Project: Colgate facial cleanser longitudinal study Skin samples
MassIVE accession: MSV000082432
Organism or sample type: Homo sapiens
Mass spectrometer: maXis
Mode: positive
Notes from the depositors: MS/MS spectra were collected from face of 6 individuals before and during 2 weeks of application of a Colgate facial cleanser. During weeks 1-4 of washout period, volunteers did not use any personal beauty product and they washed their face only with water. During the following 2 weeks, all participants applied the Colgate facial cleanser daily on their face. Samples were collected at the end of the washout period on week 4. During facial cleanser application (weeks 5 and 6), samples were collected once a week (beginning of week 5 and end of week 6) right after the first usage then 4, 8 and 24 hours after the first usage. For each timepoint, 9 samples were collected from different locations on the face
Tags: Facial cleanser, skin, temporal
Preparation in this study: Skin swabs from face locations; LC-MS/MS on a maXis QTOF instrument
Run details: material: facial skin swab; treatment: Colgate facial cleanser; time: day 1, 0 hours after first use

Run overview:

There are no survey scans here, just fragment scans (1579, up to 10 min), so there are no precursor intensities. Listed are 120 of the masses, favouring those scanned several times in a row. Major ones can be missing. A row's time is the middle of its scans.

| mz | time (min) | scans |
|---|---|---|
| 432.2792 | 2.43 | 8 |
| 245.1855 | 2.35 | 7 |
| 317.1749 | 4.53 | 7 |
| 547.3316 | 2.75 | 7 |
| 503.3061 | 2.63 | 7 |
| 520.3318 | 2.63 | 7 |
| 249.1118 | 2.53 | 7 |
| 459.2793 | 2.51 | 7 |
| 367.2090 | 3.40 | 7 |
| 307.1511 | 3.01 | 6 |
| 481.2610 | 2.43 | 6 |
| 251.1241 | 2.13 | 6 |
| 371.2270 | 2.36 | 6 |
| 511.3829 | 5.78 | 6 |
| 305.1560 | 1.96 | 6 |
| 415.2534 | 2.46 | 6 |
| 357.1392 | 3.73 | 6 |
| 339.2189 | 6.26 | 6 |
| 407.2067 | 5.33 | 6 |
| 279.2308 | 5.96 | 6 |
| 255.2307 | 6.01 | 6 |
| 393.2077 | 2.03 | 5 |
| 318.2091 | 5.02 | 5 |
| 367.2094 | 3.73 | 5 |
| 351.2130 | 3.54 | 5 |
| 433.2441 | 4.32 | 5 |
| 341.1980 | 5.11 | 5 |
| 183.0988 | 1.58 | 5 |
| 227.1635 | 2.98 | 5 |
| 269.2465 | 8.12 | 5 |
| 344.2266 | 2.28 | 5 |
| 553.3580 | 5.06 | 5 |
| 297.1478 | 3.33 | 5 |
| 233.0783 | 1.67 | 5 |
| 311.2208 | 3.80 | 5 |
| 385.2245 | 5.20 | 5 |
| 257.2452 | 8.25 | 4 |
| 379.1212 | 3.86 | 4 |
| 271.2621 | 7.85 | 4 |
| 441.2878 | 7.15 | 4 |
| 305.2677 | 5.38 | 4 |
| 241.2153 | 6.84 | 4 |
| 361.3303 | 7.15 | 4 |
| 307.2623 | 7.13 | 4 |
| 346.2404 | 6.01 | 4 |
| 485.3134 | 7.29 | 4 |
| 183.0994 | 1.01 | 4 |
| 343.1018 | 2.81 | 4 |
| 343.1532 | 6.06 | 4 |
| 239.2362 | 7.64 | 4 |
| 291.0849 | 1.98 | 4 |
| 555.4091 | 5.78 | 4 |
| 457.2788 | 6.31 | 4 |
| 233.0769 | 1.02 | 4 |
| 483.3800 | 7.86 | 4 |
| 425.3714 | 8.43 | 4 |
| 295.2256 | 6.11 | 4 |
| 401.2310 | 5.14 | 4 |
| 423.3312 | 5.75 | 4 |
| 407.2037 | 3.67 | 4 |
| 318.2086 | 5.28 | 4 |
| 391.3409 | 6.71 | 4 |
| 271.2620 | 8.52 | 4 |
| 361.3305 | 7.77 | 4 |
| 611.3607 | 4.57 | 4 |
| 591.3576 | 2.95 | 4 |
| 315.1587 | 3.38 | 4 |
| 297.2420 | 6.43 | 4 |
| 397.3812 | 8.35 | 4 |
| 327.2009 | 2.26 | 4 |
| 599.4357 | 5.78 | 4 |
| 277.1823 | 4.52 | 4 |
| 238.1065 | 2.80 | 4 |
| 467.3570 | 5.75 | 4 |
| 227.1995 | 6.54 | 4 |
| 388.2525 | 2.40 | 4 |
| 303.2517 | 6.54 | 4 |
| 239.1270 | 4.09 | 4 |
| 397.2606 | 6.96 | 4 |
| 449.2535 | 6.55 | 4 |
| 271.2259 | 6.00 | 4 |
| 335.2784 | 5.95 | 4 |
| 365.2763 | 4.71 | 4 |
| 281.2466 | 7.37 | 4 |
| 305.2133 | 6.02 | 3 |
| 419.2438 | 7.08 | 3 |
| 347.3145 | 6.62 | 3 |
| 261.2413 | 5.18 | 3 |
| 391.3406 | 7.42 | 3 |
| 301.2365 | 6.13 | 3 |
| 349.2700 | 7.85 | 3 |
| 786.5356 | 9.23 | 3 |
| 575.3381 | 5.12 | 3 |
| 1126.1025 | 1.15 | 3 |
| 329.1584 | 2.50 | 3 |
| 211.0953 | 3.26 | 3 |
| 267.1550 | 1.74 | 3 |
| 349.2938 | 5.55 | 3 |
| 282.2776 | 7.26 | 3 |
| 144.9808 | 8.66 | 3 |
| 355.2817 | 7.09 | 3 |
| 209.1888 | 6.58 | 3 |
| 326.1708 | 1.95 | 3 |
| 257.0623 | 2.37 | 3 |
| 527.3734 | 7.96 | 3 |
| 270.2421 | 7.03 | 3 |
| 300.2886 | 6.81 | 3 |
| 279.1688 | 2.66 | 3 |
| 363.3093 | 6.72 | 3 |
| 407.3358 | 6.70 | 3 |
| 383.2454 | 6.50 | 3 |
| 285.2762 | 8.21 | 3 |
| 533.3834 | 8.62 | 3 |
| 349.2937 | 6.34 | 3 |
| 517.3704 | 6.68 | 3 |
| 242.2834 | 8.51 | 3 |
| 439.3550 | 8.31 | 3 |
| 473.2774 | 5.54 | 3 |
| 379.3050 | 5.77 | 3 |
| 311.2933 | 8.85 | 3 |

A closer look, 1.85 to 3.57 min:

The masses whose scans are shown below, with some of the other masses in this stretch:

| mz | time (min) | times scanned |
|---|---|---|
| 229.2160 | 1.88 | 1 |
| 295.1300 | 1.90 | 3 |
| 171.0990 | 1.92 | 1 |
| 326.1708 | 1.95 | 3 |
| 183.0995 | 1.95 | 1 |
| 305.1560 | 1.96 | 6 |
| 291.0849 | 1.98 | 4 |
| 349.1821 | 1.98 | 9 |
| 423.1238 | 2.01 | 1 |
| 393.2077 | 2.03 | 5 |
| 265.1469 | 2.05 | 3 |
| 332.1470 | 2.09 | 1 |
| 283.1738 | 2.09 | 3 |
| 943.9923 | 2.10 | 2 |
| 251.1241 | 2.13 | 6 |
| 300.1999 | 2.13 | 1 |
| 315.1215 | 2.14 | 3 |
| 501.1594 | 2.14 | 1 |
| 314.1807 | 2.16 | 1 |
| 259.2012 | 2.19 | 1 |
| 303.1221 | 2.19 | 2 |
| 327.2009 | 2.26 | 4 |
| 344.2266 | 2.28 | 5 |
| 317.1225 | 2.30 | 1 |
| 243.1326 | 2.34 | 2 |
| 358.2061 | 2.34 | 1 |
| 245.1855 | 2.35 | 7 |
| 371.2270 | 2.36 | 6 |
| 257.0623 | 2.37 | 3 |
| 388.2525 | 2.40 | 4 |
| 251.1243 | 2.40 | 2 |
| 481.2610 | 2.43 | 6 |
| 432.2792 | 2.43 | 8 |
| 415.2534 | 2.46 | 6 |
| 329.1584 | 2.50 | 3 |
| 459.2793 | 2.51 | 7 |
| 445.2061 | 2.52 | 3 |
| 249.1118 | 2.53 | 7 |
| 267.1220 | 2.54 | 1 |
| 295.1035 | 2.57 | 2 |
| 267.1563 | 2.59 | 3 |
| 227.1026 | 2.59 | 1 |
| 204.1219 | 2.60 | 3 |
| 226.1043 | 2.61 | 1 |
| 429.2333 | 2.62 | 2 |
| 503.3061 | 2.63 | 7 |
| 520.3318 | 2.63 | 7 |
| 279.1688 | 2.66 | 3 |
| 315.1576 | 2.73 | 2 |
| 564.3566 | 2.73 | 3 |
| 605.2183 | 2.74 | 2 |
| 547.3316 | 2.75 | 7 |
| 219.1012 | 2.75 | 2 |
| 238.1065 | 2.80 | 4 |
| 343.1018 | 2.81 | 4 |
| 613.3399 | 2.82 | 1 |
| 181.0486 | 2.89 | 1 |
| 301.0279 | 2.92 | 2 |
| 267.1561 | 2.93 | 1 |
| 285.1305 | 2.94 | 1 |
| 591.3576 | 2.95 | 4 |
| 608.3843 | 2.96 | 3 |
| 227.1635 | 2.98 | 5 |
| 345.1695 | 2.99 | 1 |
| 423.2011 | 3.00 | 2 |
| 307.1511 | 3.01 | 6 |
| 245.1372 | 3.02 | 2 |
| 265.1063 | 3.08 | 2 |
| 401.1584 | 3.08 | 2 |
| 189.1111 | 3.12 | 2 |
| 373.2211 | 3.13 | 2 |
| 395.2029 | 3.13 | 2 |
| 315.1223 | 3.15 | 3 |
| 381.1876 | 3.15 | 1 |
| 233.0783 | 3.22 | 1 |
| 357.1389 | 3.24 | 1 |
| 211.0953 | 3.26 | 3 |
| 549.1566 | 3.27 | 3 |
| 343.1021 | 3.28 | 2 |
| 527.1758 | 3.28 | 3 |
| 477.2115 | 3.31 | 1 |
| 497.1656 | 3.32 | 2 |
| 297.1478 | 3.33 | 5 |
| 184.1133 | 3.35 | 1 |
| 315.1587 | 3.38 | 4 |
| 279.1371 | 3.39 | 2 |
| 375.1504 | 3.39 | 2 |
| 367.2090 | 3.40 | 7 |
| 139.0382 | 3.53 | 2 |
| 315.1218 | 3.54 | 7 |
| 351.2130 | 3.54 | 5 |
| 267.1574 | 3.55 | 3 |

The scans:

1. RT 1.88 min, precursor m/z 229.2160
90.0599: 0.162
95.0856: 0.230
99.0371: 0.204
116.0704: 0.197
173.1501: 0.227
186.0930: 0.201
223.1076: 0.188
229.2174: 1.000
C14H29O2+; most likely C14H28O2 as [M+H]+. No structure assigned.

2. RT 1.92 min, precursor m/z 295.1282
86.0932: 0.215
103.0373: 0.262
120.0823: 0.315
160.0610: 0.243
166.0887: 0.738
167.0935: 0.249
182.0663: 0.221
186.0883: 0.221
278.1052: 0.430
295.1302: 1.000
Ion formula C14H19N2O5+; adduct and structure open.

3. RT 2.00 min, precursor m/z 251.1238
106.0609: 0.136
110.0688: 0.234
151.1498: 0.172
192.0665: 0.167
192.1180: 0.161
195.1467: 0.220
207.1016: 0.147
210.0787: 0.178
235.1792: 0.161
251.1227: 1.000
Tentative composition C12H20NaO4+. This scan alone may not settle the call.

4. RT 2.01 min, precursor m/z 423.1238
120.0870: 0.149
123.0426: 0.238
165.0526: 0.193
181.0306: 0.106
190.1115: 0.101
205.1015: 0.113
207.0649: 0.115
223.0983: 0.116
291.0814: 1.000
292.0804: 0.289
Ion formula C20H23O10+; adduct and structure open. This scan alone may not settle the call. Some main peaks are unassigned, so the spectrum may be mixed.

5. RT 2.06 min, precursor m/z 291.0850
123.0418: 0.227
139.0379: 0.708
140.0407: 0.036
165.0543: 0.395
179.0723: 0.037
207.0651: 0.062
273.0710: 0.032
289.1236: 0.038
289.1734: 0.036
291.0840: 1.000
C15H15O6+; most likely C15H14O6 as [M+H]+. No structure assigned. This scan alone may not settle the call.
Peak assignments:
  291.0840 = C15H15O6+ (precursor)
  207.0651 = C11H11O4+ loss of C4H4O2
  165.0543 = C9H9O3+
  139.0379 = C7H7O3+
Ranked candidates for C15H14O6 [M+H]+:
  epicatechin, Oc1cc(O)c2c(c1)OC(c1ccc(O)c(O)c1)C(O)C2 (0.31)
  O=C1C=CC(C2Oc3cc(O)cc(O)c3CC2O)CC1=O (0.05)
  Robinetinidol, Oc1ccc2c(c1)OC(c1cc(O)c(O)c(O)c1)C(O)C2 (0.04)
  2-(2,3-dihydroxyphenyl)-3,4-dihydro-2H-chromene-3,5,7-triol, Oc1cc(O)c2c(c1)OC(c1cccc(O)c1O)C(O)C2 (0.03)
  none of these (0.57)

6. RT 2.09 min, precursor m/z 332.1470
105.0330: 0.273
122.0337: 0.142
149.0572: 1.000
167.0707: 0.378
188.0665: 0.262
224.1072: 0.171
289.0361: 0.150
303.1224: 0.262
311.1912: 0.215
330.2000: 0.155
Tentative composition C18H22NO5+. This scan alone may not settle the call. Some main peaks are unassigned, so the spectrum may be mixed.

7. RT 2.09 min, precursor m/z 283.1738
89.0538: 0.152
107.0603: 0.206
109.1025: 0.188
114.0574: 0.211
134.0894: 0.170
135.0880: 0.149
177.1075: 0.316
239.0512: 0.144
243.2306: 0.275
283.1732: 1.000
Ion formula C12H27O7+; adduct and structure open. This scan alone may not settle the call.

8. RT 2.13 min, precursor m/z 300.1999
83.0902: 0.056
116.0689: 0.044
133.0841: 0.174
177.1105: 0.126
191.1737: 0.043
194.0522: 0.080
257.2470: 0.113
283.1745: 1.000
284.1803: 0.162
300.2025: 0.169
Tentative composition C12H30NO7+. Another ion of the same compound would help confirm this.
Peak assignments:
  300.2025 = C12H30NO7+ (precursor)
  283.1745 = C12H27O7+ loss of NH3

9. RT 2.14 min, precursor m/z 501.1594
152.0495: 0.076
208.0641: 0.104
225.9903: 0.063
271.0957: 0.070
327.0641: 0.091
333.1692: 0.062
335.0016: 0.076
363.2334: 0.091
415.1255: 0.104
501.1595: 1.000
Tentative composition C20H30NaO13+. This scan alone may not settle the call.

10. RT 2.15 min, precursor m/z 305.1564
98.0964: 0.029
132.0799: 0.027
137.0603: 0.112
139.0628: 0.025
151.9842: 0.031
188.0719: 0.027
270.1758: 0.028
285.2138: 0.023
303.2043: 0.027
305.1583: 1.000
Ion formula C12H26NaO7+; adduct and structure open. Another ion of the same compound would help confirm this.

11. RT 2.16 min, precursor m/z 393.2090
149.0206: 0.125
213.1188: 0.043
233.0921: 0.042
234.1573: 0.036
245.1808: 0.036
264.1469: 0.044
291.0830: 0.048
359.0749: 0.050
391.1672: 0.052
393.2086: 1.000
Tentative composition C16H34NaO9+. Another ion of the same compound would help confirm this.

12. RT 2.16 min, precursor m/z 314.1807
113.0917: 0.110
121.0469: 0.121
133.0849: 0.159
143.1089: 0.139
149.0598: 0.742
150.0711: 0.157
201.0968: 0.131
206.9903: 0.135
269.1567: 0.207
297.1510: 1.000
Ion formula C12H28NO8+; adduct and structure open. This scan alone may not settle the call.

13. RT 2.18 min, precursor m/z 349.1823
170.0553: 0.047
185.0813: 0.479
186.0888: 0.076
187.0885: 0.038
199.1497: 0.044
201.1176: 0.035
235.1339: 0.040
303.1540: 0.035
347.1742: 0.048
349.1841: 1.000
Tentatively heptaethylene glycol, OCCOCCOCCOCCOCCOCCOCCO (C14H30O8, [M+Na]+). Another ion of the same compound would help confirm this.
Peak assignments:
  349.1841 = C14H30NaO8+ (precursor)
  185.0813 = C9H13O4+

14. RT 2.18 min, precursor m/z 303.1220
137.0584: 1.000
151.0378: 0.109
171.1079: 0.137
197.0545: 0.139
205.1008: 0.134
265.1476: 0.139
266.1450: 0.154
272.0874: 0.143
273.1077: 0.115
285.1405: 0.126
C17H19O5+; most likely C17H18O5 as [M+H]+. No structure assigned.
Peak assignments:
  205.1008 = C16H13+
  151.0378 = C8H7O3+
  137.0584 = C8H9O2+

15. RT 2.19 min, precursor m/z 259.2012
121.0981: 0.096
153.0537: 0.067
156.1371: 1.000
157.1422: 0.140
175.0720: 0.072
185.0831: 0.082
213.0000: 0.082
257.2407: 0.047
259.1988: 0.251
C13H27N2O3+; most likely C13H26N2O3 as [M+H]+. No structure assigned. This scan alone may not settle the call.
Peak assignments:
  259.1988 = C13H27N2O3+ (precursor)
  156.1371 = C9H18NO+
  121.0981 = C4H13N2O2+

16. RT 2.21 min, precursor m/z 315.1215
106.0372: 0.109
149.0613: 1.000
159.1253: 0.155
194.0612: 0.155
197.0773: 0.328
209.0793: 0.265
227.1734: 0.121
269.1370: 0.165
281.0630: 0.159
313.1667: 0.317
Tentative composition C18H19O5+. This scan alone may not settle the call. Some main peaks are unassigned, so the spectrum may be mixed.

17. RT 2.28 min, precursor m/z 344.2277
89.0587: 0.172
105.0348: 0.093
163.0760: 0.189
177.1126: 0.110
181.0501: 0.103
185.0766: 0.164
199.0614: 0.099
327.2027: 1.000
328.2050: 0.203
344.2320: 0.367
Tentatively heptaethylene glycol, OCCOCCOCCOCCOCCOCCOCCO (C14H30O8, [M+NH4]+). This scan alone may not settle the call.
Peak assignments:
  327.2027 = C14H31O8+ loss of NH3
  177.1126 = C8H17O4+
  163.0760 = C10H11O2+
  89.0587 = C4H9O2+
Ranked candidates for C14H30O8 [M+NH4]+:
  heptaethylene glycol, OCCOCCOCCOCCOCCOCCOCCO (0.56)
  none of these (0.44)

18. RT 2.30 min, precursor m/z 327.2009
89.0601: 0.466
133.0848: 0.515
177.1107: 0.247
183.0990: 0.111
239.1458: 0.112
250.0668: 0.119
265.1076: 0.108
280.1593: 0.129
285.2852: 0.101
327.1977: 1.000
Comes out with scan 17, and together they fit one molecule, C14H30O8, as [M+NH4]+ there and [M+H]+ here. Without that clue: By mass alone: 89.0601 C4H9O2+. Often a marker: 89.0601 (polyethylene glycol unit); isomers are possible. Tentative formulas, best first: C14H31O8+, score 0.50. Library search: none.

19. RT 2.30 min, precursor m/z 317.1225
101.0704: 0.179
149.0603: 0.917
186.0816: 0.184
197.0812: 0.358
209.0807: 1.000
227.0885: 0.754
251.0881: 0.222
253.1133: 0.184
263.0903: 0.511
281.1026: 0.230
Ion formula C14H21O8+; adduct and structure open. This scan alone may not settle the call.

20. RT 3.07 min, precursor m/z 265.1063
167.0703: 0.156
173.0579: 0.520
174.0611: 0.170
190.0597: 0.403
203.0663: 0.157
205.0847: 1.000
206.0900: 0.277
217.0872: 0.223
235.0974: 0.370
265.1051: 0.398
Ion formula C14H17O5+; adduct and structure open. This scan alone may not settle the call.

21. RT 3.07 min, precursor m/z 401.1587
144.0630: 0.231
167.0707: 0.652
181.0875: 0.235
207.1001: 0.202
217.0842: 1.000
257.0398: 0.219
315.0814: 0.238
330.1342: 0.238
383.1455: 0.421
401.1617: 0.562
No confident formula. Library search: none.

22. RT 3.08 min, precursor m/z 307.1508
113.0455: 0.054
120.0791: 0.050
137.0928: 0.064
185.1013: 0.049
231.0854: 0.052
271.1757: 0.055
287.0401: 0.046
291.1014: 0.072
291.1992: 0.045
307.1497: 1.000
Precursor loses HCl to 271.1757. No confident formula. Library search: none.

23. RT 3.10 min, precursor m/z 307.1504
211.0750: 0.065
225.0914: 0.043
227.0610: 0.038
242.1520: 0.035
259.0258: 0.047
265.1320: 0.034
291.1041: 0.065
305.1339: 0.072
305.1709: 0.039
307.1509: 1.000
Tentative composition C15H24NaO5+. This scan alone may not settle the call.

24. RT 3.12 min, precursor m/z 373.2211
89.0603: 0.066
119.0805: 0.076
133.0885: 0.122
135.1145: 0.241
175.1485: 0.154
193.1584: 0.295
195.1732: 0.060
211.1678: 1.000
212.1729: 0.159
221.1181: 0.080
C19H33O7+; most likely C19H32O7 as [M+H]+. No structure assigned. This scan alone may not settle the call.
Peak assignments:
  211.1678 = C13H23O2+
  195.1732 = C13H23O+
  193.1584 = C13H21O+
  175.1485 = C13H19+
  89.0603 = C4H9O2+

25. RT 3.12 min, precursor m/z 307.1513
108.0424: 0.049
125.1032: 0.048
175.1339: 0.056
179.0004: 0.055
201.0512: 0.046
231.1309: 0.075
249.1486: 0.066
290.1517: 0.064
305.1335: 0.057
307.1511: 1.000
Tentative composition C15H24NaO5+. This scan alone may not settle the call.

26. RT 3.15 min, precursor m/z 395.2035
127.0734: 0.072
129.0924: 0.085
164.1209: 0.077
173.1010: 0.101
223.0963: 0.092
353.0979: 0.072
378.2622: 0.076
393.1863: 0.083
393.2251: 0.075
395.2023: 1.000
Elutes with scan 24, and the two masses fit one molecule, C19H32O7, as [M+H]+ there and [M+Na]+ here. So this ion is probably C19H32NaO7+.

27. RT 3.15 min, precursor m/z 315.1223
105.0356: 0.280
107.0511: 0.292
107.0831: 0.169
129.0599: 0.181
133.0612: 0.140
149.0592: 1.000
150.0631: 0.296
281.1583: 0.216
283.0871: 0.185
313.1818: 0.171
Tentative composition C18H19O5+. Some main peaks are unassigned, so the spectrum may be mixed.

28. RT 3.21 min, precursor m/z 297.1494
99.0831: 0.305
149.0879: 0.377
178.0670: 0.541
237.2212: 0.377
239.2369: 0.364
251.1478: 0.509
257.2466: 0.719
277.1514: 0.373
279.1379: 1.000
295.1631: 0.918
Precursor loses H2O to 279.1379. No confident formula. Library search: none.

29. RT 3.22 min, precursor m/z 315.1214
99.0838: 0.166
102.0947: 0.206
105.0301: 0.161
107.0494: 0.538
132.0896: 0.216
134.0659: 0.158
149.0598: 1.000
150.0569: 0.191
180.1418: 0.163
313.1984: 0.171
Tentative composition C18H19O5+. Some main peaks are unassigned, so the spectrum may be mixed.

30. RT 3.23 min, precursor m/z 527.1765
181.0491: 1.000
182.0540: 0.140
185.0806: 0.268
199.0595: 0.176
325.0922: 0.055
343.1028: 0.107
Tentatively COc1cc(C(=O)OCC2OC(Oc3cc(OC)c(OC)c(OC)c3)C(O)C(O)C2O)cc(OC)c1O or a related isomer (C24H30O13, [M+H]+). Class: Tannins.
Peak assignments:
  343.1028 = C15H19O9+
  325.0922 = C15H17O8+
  199.0595 = C9H11O5+
  185.0806 = C9H13O4+
  181.0491 = C9H9O4+
Ranked candidates for C24H30O13 [M+H]+:
  COc1cc(C(=O)OCC2OC(Oc3cc(OC)c(OC)c(OC)c3)C(O)C(O)C2O)cc(OC)c1O (0.12)
  COc1cc(OC)c(OC2OC(COC(=O)c3cc(OC)c(O)c(OC)c3)C(O)C(O)C2O)c(OC)c1 (in silico) (0.04)
  none of these (0.84)

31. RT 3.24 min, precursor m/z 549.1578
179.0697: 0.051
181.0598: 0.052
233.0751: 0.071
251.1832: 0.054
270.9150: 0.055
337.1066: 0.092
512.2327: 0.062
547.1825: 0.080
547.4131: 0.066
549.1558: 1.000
Comes out with scan 30, and together they fit one molecule, C24H30O13, as [M+H]+ there and [M+Na]+ here. So this ion is probably C24H30NaO13+.

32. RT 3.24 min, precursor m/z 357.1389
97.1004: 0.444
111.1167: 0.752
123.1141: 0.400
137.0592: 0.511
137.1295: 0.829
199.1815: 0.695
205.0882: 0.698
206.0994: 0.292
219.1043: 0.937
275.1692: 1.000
By mass alone: 111.1167 C8H15+, 97.1004 C7H13+. No confident formula. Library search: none.

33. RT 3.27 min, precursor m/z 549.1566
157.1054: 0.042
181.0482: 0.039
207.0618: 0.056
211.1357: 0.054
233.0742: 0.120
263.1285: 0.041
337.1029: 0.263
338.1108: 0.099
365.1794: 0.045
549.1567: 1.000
Appears at about the same time as scan 30, and the two masses fit one molecule, C24H30O13, as [M+H]+ there and [M+Na]+ here. So this ion is probably C24H30NaO13+.
Peak assignments:
  549.1567 = C24H30NaO13+ (precursor)
  337.1029 = C18H18NaO5+
  263.1285 = C15H19O4+
  207.0618 = C9H12NaO4+

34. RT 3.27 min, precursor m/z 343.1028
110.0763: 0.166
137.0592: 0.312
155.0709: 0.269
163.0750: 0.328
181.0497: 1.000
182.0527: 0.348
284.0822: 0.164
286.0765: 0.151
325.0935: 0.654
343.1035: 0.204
Tentative composition C15H19O9+.
Peak assignments:
  343.1035 = C15H19O9+ (precursor)
  325.0935 = C15H17O8+ loss of H2O
  181.0497 = C9H9O4+
  163.0750 = C10H11O2+
  155.0709 = C8H11O3+
  137.0592 = C8H9O2+

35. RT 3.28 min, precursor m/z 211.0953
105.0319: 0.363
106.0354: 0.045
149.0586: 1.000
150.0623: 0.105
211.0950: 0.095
Likely 2-(2-Hydroxyethoxy)ethyl benzoate, O=C(OCCOCCO)c1ccccc1 (C11H14O4, [M+H]+). This scan alone may not settle the call.
Peak assignments:
  211.0950 = C11H15O4+ (precursor)
  149.0586 = C9H9O2+ (piece *CCOC(=O)c1ccccc1)
Ranked candidates for C11H14O4 [M+H]+:
  2-(2-Hydroxyethoxy)ethyl benzoate, O=C(OCCOCCO)c1ccccc1 (0.72)
  none of these (0.28)

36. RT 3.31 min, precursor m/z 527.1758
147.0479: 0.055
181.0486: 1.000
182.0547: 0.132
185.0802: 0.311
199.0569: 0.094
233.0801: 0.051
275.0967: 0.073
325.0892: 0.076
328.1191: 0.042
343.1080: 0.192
Tentatively COc1cc(C(=O)OCC2OC(Oc3cc(OC)c(OC)c(OC)c3)C(O)C(O)C2O)cc(OC)c1O or a related isomer (C24H30O13, [M+H]+).
Peak assignments:
  325.0892 = C15H17O8+
  275.0967 = C8H19O10+
  233.0801 = C13H13O4+
  185.0802 = C9H13O4+
  181.0486 = C9H9O4+
Ranked candidates for C24H30O13 [M+H]+:
  COc1cc(C(=O)OCC2OC(Oc3cc(OC)c(OC)c(OC)c3)C(O)C(O)C2O)cc(OC)c1O (0.12)
  COc1cc(OC)c(OC2OC(COC(=O)c3cc(OC)c(O)c(OC)c3)C(O)C(O)C2O)c(OC)c1 (in silico) (0.04)
  none of these (0.84)

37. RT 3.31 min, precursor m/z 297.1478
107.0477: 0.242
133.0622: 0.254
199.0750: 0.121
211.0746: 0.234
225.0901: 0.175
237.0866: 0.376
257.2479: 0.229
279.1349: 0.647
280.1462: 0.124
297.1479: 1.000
Ion formula C19H21O3+; adduct and structure open.

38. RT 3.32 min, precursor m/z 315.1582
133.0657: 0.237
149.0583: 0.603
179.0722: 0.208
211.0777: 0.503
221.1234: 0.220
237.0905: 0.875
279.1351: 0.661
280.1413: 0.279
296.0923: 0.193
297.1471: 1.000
C19H23O4+; most likely C19H22O4 as [M+H]+. No structure assigned.
Peak assignments:
  297.1471 = C19H21O3+ loss of H2O
  237.0905 = C16H13O2+
  149.0583 = C9H9O2+
  133.0657 = C9H9O+

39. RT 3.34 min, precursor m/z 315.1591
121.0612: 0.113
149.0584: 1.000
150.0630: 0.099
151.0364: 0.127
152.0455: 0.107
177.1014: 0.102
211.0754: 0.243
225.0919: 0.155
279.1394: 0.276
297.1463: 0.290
C19H23O4+; most likely C19H22O4 as [M+H]+. No structure assigned.
Peak assignments:
  297.1463 = C19H21O3+ loss of H2O
  279.1394 = C19H19O2+ loss of 2 H2O
  225.0919 = C15H13O2+ loss of C4H10O2
  211.0754 = C14H11O2+
  149.0584 = C9H9O2+

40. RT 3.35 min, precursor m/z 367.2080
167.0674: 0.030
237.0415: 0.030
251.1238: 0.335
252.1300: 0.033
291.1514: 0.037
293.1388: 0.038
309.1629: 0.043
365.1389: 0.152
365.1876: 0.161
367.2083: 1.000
Tentative composition C18H32NaO6+.

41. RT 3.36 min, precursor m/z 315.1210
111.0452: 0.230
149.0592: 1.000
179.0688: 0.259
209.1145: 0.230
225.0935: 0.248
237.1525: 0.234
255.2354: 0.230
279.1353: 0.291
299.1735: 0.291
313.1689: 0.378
Ion formula C18H19O5+; adduct and structure open. This scan alone may not settle the call. Some main peaks are unassigned, so the spectrum may be mixed.

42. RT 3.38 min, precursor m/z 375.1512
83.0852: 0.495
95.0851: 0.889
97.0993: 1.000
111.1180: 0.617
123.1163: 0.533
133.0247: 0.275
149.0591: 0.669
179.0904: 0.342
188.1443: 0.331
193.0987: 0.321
By mass alone: 123.1163 C9H15+, 95.0851 C7H11+, 83.0852 C6H11+. No confident formula. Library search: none.

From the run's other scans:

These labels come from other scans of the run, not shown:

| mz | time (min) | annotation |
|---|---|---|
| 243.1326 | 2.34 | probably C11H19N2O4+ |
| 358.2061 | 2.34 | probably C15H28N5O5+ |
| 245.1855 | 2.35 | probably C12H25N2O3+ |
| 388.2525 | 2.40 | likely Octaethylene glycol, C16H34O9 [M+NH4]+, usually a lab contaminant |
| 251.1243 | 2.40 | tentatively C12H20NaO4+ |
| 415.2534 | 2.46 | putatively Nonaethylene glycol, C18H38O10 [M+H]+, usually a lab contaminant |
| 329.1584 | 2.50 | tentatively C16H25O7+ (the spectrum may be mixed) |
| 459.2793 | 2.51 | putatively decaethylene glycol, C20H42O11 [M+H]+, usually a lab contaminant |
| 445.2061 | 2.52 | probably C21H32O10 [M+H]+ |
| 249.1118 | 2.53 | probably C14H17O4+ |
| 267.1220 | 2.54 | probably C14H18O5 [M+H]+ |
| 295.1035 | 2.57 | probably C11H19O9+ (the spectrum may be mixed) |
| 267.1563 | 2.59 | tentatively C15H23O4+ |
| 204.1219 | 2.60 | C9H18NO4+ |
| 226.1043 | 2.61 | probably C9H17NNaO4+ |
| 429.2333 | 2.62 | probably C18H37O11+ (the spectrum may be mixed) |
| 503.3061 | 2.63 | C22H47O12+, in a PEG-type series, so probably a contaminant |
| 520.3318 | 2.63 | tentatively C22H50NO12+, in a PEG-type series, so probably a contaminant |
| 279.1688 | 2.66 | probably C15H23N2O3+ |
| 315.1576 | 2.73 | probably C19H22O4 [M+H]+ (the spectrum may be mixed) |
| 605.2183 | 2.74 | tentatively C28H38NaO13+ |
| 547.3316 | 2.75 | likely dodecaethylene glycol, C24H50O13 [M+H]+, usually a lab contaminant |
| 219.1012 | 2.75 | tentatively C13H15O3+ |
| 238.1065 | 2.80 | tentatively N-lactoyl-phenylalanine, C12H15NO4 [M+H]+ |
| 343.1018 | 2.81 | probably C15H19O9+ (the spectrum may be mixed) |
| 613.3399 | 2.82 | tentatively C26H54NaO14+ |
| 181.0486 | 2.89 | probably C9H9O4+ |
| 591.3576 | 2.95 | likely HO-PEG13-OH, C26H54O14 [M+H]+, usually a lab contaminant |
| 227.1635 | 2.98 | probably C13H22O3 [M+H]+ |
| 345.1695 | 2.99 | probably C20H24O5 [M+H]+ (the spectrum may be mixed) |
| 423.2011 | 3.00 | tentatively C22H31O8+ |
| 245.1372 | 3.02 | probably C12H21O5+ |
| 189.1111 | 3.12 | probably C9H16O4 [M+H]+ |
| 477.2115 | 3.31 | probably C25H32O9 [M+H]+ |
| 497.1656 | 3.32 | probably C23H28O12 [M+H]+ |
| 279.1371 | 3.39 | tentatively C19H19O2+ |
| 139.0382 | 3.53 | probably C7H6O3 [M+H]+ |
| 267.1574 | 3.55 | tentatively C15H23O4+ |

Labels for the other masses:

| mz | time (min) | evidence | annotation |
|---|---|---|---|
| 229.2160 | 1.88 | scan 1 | probably C14H28O2 [M+H]+ |
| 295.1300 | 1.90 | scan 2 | probably C14H19N2O5+ |
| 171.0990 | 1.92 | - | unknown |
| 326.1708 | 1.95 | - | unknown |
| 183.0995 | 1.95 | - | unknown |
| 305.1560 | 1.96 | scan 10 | probably C12H26NaO7+ |
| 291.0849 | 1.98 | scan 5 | probably C15H14O6 [M+H]+ |
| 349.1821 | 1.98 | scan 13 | tentatively heptaethylene glycol, C14H30O8 [M+Na]+, usually a lab contaminant |
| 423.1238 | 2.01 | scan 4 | probably C20H23O10+ (the spectrum may be mixed) |
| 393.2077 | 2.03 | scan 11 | tentatively C16H34NaO9+ |
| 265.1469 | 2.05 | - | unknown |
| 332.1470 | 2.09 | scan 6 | tentatively C18H22NO5+ (the spectrum may be mixed) |
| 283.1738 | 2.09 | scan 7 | probably C12H27O7+, in a PEG-type series, so probably a contaminant |
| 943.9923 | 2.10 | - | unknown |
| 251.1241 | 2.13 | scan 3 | tentatively C12H20NaO4+ |
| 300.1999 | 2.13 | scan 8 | tentatively C12H30NO7+ |
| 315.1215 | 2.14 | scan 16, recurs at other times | tentatively C18H19O5+ (the spectrum may be mixed) (perhaps background, or a peak's tail) |
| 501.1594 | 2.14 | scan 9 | tentatively C20H30NaO13+ |
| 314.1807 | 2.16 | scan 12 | probably C12H28NO8+ |
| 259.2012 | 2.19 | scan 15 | probably C13H26N2O3 [M+H]+ |
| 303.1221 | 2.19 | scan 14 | probably C17H18O5 [M+H]+ |
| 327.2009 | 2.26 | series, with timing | probably [M+H]+ of the molecule that gives 344.2266 (tentatively heptaethylene glycol), usually a lab contaminant |
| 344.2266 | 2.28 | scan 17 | tentatively heptaethylene glycol, C14H30O8 [M+NH4]+, usually a lab contaminant |
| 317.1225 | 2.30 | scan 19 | probably C14H21O8+ |
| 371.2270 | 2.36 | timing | probably [M+H]+ of the molecule that gives 388.2525 (likely Octaethylene glycol), usually a lab contaminant |
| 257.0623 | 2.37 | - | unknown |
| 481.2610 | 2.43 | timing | probably [M+Na]+ of the molecule that gives 459.2793 (putatively decaethylene glycol), usually a lab contaminant |
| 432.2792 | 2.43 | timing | probably [M+NH4]+ of the molecule that gives 415.2534 (putatively Nonaethylene glycol), usually a lab contaminant |
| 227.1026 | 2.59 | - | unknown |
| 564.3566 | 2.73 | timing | probably [M+NH4]+ of the molecule that gives 547.3316 (likely dodecaethylene glycol), usually a lab contaminant |
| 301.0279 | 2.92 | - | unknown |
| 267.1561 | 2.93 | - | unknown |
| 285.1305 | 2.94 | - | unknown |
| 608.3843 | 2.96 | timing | probably [M+NH4]+ of the molecule that gives 591.3576 (likely HO-PEG13-OH), usually a lab contaminant |
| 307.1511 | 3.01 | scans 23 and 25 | tentatively C15H24NaO5+ |
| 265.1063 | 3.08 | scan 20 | probably C14H17O5+ |
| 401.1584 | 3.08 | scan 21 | unknown |
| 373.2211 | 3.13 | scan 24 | probably C19H32O7 [M+H]+ |
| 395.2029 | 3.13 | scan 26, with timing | probably [M+Na]+ of the molecule that gives 373.2211 (C19H32O7) |
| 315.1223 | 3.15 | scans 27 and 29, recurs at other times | tentatively C18H19O5+ (the spectrum may be mixed) (perhaps background, or a peak's tail) |
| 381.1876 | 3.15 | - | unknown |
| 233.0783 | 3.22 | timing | probably [M+Na]+ of the molecule that gives 211.0953 (likely 2-(2-Hydroxyethoxy)ethyl benzoate), usually a lab contaminant |
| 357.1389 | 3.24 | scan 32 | unknown |
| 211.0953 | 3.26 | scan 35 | likely 2-(2-Hydroxyethoxy)ethyl benzoate, C11H14O4 [M+H]+, usually a lab contaminant |
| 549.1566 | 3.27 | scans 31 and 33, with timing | probably [M+Na]+ of the molecule that gives 527.1758 (C24H30O13) |
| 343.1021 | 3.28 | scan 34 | tentatively C15H19O9+ |
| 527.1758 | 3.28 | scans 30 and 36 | tentatively COc1cc(C(=O)OCC2OC(Oc3cc(OC)c(OC)c(OC)c3)C(O)C(O)C2O)cc(OC)c1O or an isomer, C24H30O13 [M+H]+ |
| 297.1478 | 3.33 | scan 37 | probably C19H21O3+ |
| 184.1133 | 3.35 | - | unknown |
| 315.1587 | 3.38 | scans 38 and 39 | probably C19H22O4 [M+H]+ |
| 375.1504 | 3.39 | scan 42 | unknown |
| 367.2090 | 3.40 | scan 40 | tentatively C18H32NaO6+ |
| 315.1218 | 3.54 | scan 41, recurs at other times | probably C18H19O5+ (the spectrum may be mixed) (perhaps background, or a peak's tail) |
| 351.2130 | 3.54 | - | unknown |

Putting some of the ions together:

- At 2.28 min, 2 masses probably come from one molecule, tentatively heptaethylene glycol (C14H30O8), usually a lab contaminant: 344.2266 [M+NH4]+ and 327.2009 [M+H]+.
- At 2.40 min, 2 masses probably come from one molecule, likely Octaethylene glycol (C16H34O9), usually a lab contaminant: 388.2525 [M+NH4]+ and 371.2270 [M+H]+.
- At 2.46 min, 2 masses probably come from one molecule, putatively Nonaethylene glycol (C18H38O10), usually a lab contaminant: 415.2534 [M+H]+ and 432.2792 [M+NH4]+.
- At 2.51 min, 2 masses probably come from one molecule, putatively decaethylene glycol (C20H42O11), usually a lab contaminant: 459.2793 [M+H]+ and 481.2610 [M+Na]+.
- At 2.75 min, 2 masses probably come from one molecule, likely dodecaethylene glycol (C24H50O13), usually a lab contaminant: 547.3316 [M+H]+ and 564.3566 [M+NH4]+.
- At 2.95 min, 2 masses probably come from one molecule, likely HO-PEG13-OH (C26H54O14), usually a lab contaminant: 591.3576 [M+H]+ and 608.3843 [M+NH4]+.
- At 3.13 min, 2 masses probably come from one molecule, C19H32O7: 373.2211 [M+H]+ and 395.2029 [M+Na]+.
- At 3.26 min, 2 masses probably come from one molecule, likely 2-(2-Hydroxyethoxy)ethyl benzoate (C11H14O4), usually a lab contaminant: 211.0953 [M+H]+ and 233.0783 [M+Na]+.
- At 3.28 min, 2 masses probably come from one molecule, tentatively COc1cc(C(=O)OCC2OC(Oc3cc(OC)c(OC)c(OC)c3)C(O)C(O)C2O)cc(OC)c1O or an isomer (C24H30O13): 527.1758 [M+H]+ and 549.1566 [M+Na]+.